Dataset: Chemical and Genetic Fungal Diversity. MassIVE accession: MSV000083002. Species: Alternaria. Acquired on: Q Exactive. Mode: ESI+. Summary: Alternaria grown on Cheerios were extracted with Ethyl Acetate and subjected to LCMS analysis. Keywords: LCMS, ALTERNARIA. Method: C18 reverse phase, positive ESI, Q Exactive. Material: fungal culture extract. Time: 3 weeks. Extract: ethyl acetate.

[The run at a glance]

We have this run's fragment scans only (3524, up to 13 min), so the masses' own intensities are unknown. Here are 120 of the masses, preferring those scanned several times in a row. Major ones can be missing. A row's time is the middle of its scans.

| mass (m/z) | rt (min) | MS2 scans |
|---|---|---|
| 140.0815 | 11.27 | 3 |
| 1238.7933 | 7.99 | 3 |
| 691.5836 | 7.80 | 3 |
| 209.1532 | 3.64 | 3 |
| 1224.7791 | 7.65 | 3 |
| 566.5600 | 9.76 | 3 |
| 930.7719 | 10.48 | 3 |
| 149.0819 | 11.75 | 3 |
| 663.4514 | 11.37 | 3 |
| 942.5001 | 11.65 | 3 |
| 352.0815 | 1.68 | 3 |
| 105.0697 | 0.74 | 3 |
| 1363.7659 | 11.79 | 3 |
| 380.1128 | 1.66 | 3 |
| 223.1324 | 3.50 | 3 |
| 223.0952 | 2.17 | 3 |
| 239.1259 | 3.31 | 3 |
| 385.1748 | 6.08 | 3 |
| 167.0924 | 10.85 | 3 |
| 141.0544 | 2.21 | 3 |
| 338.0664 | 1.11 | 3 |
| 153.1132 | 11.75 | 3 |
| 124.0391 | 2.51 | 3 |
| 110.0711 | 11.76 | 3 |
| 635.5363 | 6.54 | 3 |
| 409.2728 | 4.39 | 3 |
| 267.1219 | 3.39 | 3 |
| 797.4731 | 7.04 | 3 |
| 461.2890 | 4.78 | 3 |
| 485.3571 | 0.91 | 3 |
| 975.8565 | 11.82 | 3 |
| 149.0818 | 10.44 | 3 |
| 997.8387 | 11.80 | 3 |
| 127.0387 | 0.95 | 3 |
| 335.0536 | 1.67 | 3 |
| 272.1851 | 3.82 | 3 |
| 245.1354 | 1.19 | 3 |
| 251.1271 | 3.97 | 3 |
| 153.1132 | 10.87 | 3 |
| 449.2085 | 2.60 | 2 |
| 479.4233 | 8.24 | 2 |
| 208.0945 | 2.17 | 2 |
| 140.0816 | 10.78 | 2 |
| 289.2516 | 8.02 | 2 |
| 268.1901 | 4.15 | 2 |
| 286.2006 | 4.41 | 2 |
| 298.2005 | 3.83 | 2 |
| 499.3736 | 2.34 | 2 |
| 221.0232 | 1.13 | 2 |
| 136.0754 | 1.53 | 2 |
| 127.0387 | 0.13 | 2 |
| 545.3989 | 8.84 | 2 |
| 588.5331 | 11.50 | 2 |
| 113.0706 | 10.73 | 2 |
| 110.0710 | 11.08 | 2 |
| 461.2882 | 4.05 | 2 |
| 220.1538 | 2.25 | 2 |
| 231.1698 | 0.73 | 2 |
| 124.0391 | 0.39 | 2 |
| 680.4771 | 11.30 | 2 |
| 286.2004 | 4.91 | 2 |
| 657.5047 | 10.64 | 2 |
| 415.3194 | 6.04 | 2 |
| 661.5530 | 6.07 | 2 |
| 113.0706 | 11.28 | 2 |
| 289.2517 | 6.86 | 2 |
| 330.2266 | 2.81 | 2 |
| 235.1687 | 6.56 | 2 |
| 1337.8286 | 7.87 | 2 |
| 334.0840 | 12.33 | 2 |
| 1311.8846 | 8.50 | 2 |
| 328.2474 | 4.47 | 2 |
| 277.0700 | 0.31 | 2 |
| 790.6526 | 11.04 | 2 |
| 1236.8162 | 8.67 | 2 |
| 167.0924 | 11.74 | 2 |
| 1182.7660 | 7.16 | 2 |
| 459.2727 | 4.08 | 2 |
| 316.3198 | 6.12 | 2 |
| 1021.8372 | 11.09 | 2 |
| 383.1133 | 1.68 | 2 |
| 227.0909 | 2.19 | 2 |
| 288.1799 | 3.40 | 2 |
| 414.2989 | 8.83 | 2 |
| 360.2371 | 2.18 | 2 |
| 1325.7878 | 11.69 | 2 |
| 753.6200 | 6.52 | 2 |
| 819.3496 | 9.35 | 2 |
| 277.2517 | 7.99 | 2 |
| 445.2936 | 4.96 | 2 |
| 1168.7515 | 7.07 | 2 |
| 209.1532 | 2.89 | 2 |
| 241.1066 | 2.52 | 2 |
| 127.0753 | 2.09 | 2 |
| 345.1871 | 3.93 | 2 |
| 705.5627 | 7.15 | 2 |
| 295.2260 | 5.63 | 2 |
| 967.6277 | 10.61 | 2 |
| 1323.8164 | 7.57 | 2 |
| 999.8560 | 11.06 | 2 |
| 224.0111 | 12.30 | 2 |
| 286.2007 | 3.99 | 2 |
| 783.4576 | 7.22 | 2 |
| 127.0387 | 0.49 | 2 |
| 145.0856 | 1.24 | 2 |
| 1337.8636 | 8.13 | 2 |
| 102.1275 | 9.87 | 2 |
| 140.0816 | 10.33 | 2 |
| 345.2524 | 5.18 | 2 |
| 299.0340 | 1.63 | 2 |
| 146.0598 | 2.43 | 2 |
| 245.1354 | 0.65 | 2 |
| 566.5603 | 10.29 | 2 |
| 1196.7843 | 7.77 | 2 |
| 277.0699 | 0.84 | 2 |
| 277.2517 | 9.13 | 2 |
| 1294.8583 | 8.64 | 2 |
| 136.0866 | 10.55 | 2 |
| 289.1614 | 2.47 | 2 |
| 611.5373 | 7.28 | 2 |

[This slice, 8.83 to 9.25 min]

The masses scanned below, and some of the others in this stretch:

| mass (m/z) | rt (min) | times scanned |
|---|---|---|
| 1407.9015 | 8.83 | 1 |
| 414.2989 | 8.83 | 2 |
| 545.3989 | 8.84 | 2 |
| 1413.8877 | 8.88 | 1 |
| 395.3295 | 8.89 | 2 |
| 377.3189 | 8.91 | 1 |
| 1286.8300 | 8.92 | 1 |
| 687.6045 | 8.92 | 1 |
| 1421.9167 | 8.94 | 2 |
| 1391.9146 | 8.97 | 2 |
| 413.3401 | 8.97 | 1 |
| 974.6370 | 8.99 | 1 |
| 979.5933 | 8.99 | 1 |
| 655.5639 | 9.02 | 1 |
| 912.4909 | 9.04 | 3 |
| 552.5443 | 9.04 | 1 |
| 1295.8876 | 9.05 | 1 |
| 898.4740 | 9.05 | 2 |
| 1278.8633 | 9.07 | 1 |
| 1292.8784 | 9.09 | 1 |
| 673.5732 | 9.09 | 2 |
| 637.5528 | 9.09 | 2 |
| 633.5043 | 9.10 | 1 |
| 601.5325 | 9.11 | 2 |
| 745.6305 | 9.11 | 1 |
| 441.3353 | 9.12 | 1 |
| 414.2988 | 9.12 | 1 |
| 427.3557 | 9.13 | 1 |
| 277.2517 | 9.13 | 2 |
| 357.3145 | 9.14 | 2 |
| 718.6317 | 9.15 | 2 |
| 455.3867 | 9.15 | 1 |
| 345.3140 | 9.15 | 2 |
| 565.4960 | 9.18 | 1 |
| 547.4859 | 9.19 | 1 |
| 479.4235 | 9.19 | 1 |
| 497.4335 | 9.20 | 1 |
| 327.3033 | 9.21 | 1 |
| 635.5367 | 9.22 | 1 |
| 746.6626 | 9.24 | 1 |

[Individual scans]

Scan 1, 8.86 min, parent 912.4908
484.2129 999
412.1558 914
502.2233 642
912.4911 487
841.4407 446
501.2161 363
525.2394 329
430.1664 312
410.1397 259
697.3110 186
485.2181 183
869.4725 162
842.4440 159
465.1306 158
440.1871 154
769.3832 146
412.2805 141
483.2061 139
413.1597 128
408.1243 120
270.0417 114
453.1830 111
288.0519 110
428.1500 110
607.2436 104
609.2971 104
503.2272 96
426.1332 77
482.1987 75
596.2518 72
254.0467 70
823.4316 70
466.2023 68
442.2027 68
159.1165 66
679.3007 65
Small ions: 159.1165 C12H15+.

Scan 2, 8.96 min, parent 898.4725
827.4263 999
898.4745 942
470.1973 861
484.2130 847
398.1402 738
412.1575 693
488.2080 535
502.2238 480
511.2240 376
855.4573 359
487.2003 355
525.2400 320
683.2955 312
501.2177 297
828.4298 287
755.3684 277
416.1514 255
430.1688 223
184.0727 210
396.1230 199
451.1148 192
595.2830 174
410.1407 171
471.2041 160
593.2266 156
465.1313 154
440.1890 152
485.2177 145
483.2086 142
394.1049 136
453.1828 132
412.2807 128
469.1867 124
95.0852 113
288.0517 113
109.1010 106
Small ions: 109.1010 C8H13+, 95.0852 C7H11+.

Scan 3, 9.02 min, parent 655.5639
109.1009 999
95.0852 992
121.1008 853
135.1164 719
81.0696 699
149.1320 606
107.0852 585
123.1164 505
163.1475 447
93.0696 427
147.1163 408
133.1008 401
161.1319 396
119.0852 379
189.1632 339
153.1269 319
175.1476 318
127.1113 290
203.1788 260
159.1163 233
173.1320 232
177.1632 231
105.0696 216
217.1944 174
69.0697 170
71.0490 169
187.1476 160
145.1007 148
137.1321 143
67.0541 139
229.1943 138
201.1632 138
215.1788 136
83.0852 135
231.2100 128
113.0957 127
Candidate ion formulas, none certain: C43H75O4+, score 0.88. If right, neutral C43H74O4, [M+H]+. If C43H75O4+: fragment formulas: 231.2100 C17H27+, 229.1943 C17H25+, 217.1944 C16H25+, 215.1788 C16H23+, 203.1788 C15H23+, 201.1632 C15H21+, 189.1632 C14H21+, 187.1476 C14H19+, 177.1632 C13H21+, 175.1476 C13H19+, 173.1320 C13H17+, 163.1475 C12H19+, 161.1319 C12H17+, 159.1163 C12H15+, 153.1269 C10H17O+, 149.1320 C11H17+, 147.1163 C11H15+, 145.1007 C11H13+, 137.1321 C10H17+, 135.1164 C10H15+, 133.1008 C10H13+, 127.1113 C8H15O+, 119.0852 C9H11+, 113.0957 C7H13O+, 109.1009 C8H13+, 107.0852 C8H11+, 105.0696 C8H9+, 95.0852 C7H11+, 93.0696 C7H9+, 83.0852 C6H11+, 81.0696 C6H9+, 71.0490 C4H7O+, 69.0697 C5H9+, 67.0541 C5H7+.

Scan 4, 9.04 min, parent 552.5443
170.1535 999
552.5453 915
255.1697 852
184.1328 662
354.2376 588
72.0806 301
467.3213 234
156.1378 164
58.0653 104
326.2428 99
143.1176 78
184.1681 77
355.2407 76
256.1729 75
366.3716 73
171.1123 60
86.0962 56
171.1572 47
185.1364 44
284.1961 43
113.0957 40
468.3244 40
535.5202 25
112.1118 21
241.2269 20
Ion C34H70N3O2+, likely [M+H]+ of C34H69N3O2; structure open. This scan alone may not settle the call. Confidence 0.75.
Peak formulas, by exact mass: 58.0653 C3H8N+ | 72.0806 C4H10N+ | 86.0962 C5H12N+ | 113.0957 C7H13O+ | 143.1176 C7H15N2O+ | 156.1378 C9H18NO+ | 170.1535 C10H20NO+ | 171.1123 C8H15N2O2+ | 184.1328 C10H18NO2+ | 184.1681 C11H22NO+ | 366.3716 C24H48NO+ (C10H22N2O lost) | 552.5453 C34H70N3O2+ (precursor)

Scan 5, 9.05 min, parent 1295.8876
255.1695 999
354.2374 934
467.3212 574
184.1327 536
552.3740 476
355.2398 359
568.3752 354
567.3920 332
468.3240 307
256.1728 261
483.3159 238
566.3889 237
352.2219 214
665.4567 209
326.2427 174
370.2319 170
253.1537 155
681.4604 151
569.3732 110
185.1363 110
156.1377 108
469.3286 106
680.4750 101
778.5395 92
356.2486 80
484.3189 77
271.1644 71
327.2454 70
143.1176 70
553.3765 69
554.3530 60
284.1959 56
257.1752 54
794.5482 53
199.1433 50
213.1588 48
Small ions: 156.1377 C9H18NO+, 143.1176 C7H15N2O+.

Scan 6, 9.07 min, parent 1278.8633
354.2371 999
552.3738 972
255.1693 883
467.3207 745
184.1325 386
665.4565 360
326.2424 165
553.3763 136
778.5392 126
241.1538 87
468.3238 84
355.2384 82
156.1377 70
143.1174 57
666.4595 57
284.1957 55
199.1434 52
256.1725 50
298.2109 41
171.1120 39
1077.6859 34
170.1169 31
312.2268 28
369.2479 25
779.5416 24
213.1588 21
Small ions: 156.1377 C9H18NO+, 143.1174 C7H15N2O+.

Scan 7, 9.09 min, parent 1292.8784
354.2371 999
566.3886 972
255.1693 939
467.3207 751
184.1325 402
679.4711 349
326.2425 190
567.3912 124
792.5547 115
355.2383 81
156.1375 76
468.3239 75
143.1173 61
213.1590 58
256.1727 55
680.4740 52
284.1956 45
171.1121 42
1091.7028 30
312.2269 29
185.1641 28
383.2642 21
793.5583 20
Small ions: 156.1375 C9H18NO+, 143.1173 C7H15N2O+.

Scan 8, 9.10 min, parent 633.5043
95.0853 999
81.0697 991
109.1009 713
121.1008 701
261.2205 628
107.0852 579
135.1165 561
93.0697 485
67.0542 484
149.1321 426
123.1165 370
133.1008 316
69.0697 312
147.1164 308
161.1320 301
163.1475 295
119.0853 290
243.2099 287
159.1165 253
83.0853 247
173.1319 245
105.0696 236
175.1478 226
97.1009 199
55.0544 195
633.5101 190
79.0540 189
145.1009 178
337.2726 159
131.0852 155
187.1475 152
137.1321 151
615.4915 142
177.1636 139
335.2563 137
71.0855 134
Candidate ion formulas, none certain: C34H69N2O8+, score 0.62. If right, neutral C34H68N2O8, [M+H]+. If C34H69N2O8+: assigned product ions: 615.4915 C34H67N2O7+, 337.2726 C21H37O3+, 335.2563 C21H35O3+, 261.2205 C18H29O+, 243.2099 C18H27+, 187.1475 C14H19+, 177.1636 C13H21+, 175.1478 C13H19+, 173.1319 C13H17+, 163.1475 C12H19+, 161.1320 C12H17+, 159.1165 C12H15+, 149.1321 C11H17+, 147.1164 C11H15+, 145.1009 C11H13+, 137.1321 C10H17+, 135.1165 C10H15+, 133.1008 C10H13+, 131.0852 C10H11+, 119.0853 C9H11+, 109.1009 C8H13+, 107.0852 C8H11+, 105.0696 C8H9+, 97.1009 C7H13+, 95.0853 C7H11+, 93.0697 C7H9+, 83.0853 C6H11+, 81.0697 C6H9+, 79.0540 C6H7+, 71.0855 C5H11+, 69.0697 C5H9+, 67.0542 C5H7+, 55.0544 C4H7+.

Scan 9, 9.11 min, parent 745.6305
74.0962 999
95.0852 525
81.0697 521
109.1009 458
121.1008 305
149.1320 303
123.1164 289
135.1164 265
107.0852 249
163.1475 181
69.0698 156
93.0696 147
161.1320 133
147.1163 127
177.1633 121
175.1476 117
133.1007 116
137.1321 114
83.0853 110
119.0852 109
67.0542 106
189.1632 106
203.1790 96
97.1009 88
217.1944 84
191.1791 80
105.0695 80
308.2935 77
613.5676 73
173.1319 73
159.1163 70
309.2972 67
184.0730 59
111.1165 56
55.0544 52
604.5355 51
Candidate ion formulas, none certain: C42H85N2O8+, score 0.11. Small ions: 173.1319 C13H17+, 163.1475 C12H19+, 161.1320 C12H17+, 159.1163 C12H15+, 149.1320 C11H17+, 147.1163 C11H15+, 137.1321 C10H17+, 135.1164 C10H15+, 133.1007 C10H13+, 119.0852 C9H11+, 111.1165 C8H15+, 109.1009 C8H13+, 107.0852 C8H11+, 105.0695 C8H9+, 97.1009 C7H13+, 95.0852 C7H11+, 93.0696 C7H9+, 83.0853 C6H11+, 81.0697 C6H9+, 74.0962 C4H12N+, 69.0698 C5H9+, 67.0542 C5H7+, 55.0544 C4H7+.

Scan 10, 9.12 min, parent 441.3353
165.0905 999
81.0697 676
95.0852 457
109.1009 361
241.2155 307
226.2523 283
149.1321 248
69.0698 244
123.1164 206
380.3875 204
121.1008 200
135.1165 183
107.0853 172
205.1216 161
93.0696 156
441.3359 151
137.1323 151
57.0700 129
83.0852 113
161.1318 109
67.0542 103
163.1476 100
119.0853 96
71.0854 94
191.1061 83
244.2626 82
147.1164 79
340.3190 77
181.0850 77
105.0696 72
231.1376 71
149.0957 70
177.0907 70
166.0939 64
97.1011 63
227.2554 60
Ion C29H45O3+, likely [M+H]+ of C29H44O3; structure open. Confidence 0.80. Class: Prenol lipids.
Peak formulas, by exact mass: 57.0700 C4H9+ | 67.0542 C5H7+ | 69.0698 C5H9+ | 71.0854 C5H11+ | 81.0697 C6H9+ | 83.0852 C6H11+ | 93.0696 C7H9+ | 95.0852 C7H11+ | 97.1011 C7H13+ | 105.0696 C8H9+ | 107.0853 C8H11+ | 109.1009 C8H13+ | 119.0853 C9H11+ | 135.1165 C10H15+ | 137.1323 C10H17+ | 147.1164 C11H15+ | 149.0957 C10H13O+ | 149.1321 C11H17+ | 161.1318 C12H17+ | 163.1476 C12H19+ | 165.0905 C10H13O2+ | 177.0907 C11H13O2+ | 181.0850 C10H13O3+ | 191.1061 C12H15O2+ | 205.1216 C13H17O2+ | 231.1376 C15H19O2+ | 241.2155 C15H29O2+ | 441.3359 C29H45O3+ (precursor)
Chance of each structure for C29H44O3 [M+H]+: Vatiquinone, CC(C)=CCCC(C)=CCCC(C)=CCCC(C)(O)CCC1=C(C)C(=O)C(C)=C(C)C1=O: 0.41 | 13'-hydroxy-alpha-tocotrienol, CC(=CCCC(C)=CCCC(C)=CCCC1(C)CCc2c(C)c(O)c(C)c(C)c2O1)CO: 0.13 | CC(C)=CCCC(C)=CCCC(C)=CCCC1(C)CCc2c(CO)c(O)c(C)c(C)c2O1: 0.06 | other: 0.40

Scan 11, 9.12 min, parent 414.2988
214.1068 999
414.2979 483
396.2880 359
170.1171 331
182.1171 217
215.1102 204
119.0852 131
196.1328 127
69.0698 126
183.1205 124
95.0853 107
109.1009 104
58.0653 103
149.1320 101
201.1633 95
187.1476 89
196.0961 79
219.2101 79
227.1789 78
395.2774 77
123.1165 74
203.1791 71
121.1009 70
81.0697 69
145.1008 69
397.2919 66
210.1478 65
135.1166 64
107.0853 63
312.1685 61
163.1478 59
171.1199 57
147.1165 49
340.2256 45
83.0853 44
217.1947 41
Ion C26H40NO3+, likely [M+H]+ of C26H39NO3; structure open. Confidence 0.99.
Peak formulas, by exact mass: 58.0653 C3H8N+ | 69.0698 C5H9+ | 81.0697 C6H9+ | 83.0853 C6H11+ | 95.0853 C7H11+ | 107.0853 C8H11+ | 109.1009 C8H13+ | 119.0852 C9H11+ | 135.1166 C10H15+ | 145.1008 C11H13+ | 147.1165 C11H15+ | 149.1320 C11H17+ | 163.1478 C12H19+ | 170.1171 C9H16NO2+ | 182.1171 C10H16NO2+ | 187.1476 C14H19+ | 196.0961 C10H14NO3+ | 196.1328 C11H18NO2+ | 201.1633 C15H21+ | 203.1791 C15H23+ | 210.1478 C12H20NO2+ | 217.1947 C16H25+ (C10H15NO3 lost) | 219.2101 C16H27+ (C10H13NO3 lost) | 227.1789 C17H23+ (C9H17NO3 lost) | 340.2256 C22H30NO2+ (C4H10O lost) | 396.2880 C26H38NO2+ (H2O lost) | 414.2979 C26H40NO3+ (precursor)
Chance of each structure for C26H39NO3 [M+H]+: CC=C(C)C1C=CC2CC(C)CC(C)C2C1C(O)=C1C(=O)C(C(C)CC)N(C)C1=O: 0.28 | Trichobotrysin E, CC=C(C)C1C(C)=CC2CCCC(C)C2C1C(O)=C1C(=O)C(C(C)CC)N(C)C1=O: 0.17 | other: 0.55

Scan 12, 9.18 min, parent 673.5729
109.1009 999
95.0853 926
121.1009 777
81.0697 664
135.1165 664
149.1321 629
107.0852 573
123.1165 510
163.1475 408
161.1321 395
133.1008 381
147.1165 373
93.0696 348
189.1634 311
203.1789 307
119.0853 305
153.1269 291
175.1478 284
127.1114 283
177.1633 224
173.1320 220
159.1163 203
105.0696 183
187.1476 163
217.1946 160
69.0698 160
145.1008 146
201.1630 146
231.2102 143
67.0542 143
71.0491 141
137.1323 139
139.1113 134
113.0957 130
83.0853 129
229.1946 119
Candidate ion formulas, none certain: C43H77O5+, score 0.45. Small ions: 173.1320 C13H17+, 163.1475 C12H19+, 161.1321 C12H17+, 159.1163 C12H15+, 153.1269 C10H17O+, 149.1321 C11H17+, 147.1165 C11H15+, 145.1008 C11H13+, 139.1113 C9H15O+, 137.1323 C10H17+, 135.1165 C10H15+, 133.1008 C10H13+, 127.1114 C8H15O+, 119.0853 C9H11+, 113.0957 C7H13O+, 109.1009 C8H13+, 107.0852 C8H11+, 105.0696 C8H9+, 95.0853 C7H11+, 93.0696 C7H9+, 83.0853 C6H11+, 81.0697 C6H9+, 71.0491 C4H7O+, 69.0698 C5H9+, 67.0542 C5H7+.

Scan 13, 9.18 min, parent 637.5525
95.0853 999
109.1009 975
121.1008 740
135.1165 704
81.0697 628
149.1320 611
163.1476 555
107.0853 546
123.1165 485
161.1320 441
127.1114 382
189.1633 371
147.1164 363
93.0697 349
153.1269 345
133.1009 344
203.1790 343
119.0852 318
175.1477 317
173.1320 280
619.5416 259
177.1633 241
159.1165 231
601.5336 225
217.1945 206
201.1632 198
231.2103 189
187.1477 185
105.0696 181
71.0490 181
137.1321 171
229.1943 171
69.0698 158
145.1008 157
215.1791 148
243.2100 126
Level 4: C43H72O3 | [M+H]+.
Peak formulas, by exact mass: 69.0698 C5H9+ | 71.0490 C4H7O+ | 81.0697 C6H9+ | 93.0697 C7H9+ | 95.0853 C7H11+ | 105.0696 C8H9+ | 107.0853 C8H11+ | 109.1009 C8H13+ | 119.0852 C9H11+ | 127.1114 C8H15O+ | 133.1009 C10H13+ | 135.1165 C10H15+ | 137.1321 C10H17+ | 145.1008 C11H13+ | 147.1164 C11H15+ | 149.1320 C11H17+ | 153.1269 C10H17O+ | 159.1165 C12H15+ | 161.1320 C12H17+ | 163.1476 C12H19+ | 173.1320 C13H17+ | 175.1477 C13H19+ | 177.1633 C13H21+ | 187.1477 C14H19+ | 189.1633 C14H21+ | 201.1632 C15H21+ | 203.1790 C15H23+ | 215.1791 C16H23+ | 217.1945 C16H25+ | 229.1943 C17H25+ | 231.2103 C17H27+ | 243.2100 C18H27+ | 601.5336 C43H69O+ (2 H2O lost) | 619.5416 C43H71O2+ (H2O lost)

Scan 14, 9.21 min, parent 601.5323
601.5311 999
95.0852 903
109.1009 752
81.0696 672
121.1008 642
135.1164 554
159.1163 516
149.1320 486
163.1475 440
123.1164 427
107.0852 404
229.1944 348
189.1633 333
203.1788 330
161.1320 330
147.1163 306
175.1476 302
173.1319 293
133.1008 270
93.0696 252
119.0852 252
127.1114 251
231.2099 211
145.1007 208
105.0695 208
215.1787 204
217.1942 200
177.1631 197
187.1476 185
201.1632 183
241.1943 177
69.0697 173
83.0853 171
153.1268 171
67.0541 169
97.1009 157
Candidate ion formulas, none certain: C43H69O+, score 0.89. If right, neutral C43H68O, [M+H]+. If C43H69O+: assigned product ions: 241.1943 C18H25+, 231.2099 C17H27+, 229.1944 C17H25+, 217.1942 C16H25+, 215.1787 C16H23+, 203.1788 C15H23+, 201.1632 C15H21+, 189.1633 C14H21+, 187.1476 C14H19+, 177.1631 C13H21+, 175.1476 C13H19+, 173.1319 C13H17+, 163.1475 C12H19+, 161.1320 C12H17+, 159.1163 C12H15+, 153.1268 C10H17O+, 149.1320 C11H17+, 147.1163 C11H15+, 145.1007 C11H13+, 135.1164 C10H15+, 133.1008 C10H13+, 127.1114 C8H15O+, 119.0852 C9H11+, 109.1009 C8H13+, 107.0852 C8H11+, 105.0695 C8H9+, 97.1009 C7H13+, 95.0852 C7H11+, 93.0696 C7H9+, 83.0853 C6H11+, 81.0696 C6H9+, 69.0697 C5H9+, 67.0541 C5H7+.

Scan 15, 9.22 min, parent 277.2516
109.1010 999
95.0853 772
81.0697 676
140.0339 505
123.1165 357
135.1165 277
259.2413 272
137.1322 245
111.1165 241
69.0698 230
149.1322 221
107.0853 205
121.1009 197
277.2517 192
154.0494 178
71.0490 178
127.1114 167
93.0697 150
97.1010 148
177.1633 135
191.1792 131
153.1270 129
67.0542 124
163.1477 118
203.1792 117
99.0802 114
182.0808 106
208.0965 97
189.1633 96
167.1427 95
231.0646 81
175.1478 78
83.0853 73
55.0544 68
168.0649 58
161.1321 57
The ion is C19H33O+. Confidence 1.00.
Peak formulas, by exact mass: 55.0544 C4H7+ | 67.0542 C5H7+ | 69.0698 C5H9+ | 71.0490 C4H7O+ | 81.0697 C6H9+ (C13H24O lost) | 83.0853 C6H11+ (C13H22O lost) | 93.0697 C7H9+ (C12H24O lost) | 95.0853 C7H11+ (C12H22O lost) | 97.1010 C7H13+ (C12H20O lost) | 99.0802 C6H11O+ (C13H22 lost) | 107.0853 C8H11+ (C11H22O lost) | 109.1010 C8H13+ (C11H20O lost) | 111.1165 C8H15+ (C11H18O lost) | 127.1114 C8H15O+ (C11H18 lost) | 135.1165 C10H15+ (C9H18O lost) | 137.1322 C10H17+ (C9H16O lost) | 149.1322 C11H17+ (C8H16O lost) | 153.1270 C10H17O+ (C9H16 lost) | 161.1321 C12H17+ (C7H16O lost) | 163.1477 C12H19+ (C7H14O lost) | 167.1427 C11H19O+ (C8H14 lost) | 175.1478 C13H19+ (C6H14O lost) | 177.1633 C13H21+ (C6H12O lost) | 189.1633 C14H21+ (C5H12O lost) | 191.1792 C14H23+ (C5H10O lost) | 203.1792 C15H23+ (C4H10O lost) | 259.2413 C19H31+ (H2O lost) | 277.2517 C19H33O+ (precursor)

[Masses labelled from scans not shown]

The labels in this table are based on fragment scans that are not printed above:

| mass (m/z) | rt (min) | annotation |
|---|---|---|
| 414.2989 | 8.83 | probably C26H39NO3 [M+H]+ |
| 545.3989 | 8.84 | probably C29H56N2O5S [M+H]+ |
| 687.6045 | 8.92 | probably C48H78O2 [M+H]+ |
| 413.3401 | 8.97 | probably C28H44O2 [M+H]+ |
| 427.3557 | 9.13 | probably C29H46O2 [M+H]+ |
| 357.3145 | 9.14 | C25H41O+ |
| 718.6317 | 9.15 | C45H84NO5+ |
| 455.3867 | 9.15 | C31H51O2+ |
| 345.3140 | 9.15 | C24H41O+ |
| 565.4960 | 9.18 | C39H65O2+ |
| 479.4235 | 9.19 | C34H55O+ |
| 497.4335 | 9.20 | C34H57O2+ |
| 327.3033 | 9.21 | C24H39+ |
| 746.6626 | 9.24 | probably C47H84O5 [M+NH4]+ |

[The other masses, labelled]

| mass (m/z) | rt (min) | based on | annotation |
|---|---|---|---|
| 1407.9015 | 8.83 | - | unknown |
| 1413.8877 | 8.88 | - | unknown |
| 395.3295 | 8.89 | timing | probably [M+H-H2O]+ of the molecule that gives 413.3401 (C28H44O2) |
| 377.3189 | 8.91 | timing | probably [M+H-2H2O]+ of the molecule that gives 413.3401 (C28H44O2) |
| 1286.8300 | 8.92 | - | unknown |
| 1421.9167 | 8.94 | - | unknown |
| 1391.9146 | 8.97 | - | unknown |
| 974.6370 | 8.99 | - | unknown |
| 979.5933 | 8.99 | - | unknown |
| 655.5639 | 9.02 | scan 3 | unknown |
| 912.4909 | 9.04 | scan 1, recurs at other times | unknown (perhaps background, or a peak's tail) |
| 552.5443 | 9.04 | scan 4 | probably C34H69N3O2 [M+H]+ |
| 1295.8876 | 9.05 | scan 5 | unknown |
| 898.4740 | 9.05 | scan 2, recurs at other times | unknown (perhaps background, or a peak's tail) |
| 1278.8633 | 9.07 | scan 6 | unknown |
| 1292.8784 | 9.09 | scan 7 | unknown |
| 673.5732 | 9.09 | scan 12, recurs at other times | unknown (perhaps background, or a peak's tail) |
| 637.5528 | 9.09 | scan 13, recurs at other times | probably C43H72O3 [M+H]+ (perhaps background, or a peak's tail) |
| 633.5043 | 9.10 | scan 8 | unknown |
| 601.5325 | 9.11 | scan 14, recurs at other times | unknown (perhaps background, or a peak's tail) |
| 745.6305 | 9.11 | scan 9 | unknown |
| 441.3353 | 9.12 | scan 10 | probably C29H44O3 [M+H]+ |
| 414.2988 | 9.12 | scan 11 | probably C26H39NO3 [M+H]+ |
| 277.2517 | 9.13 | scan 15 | C19H33O+ |
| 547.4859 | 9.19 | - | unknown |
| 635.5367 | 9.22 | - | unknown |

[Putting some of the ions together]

- At 8.97 min, 3 masses probably come from one molecule, C28H44O2: 413.3401 [M+H]+, 395.3295 [M+H-H2O]+ and 377.3189 [M+H-2H2O]+.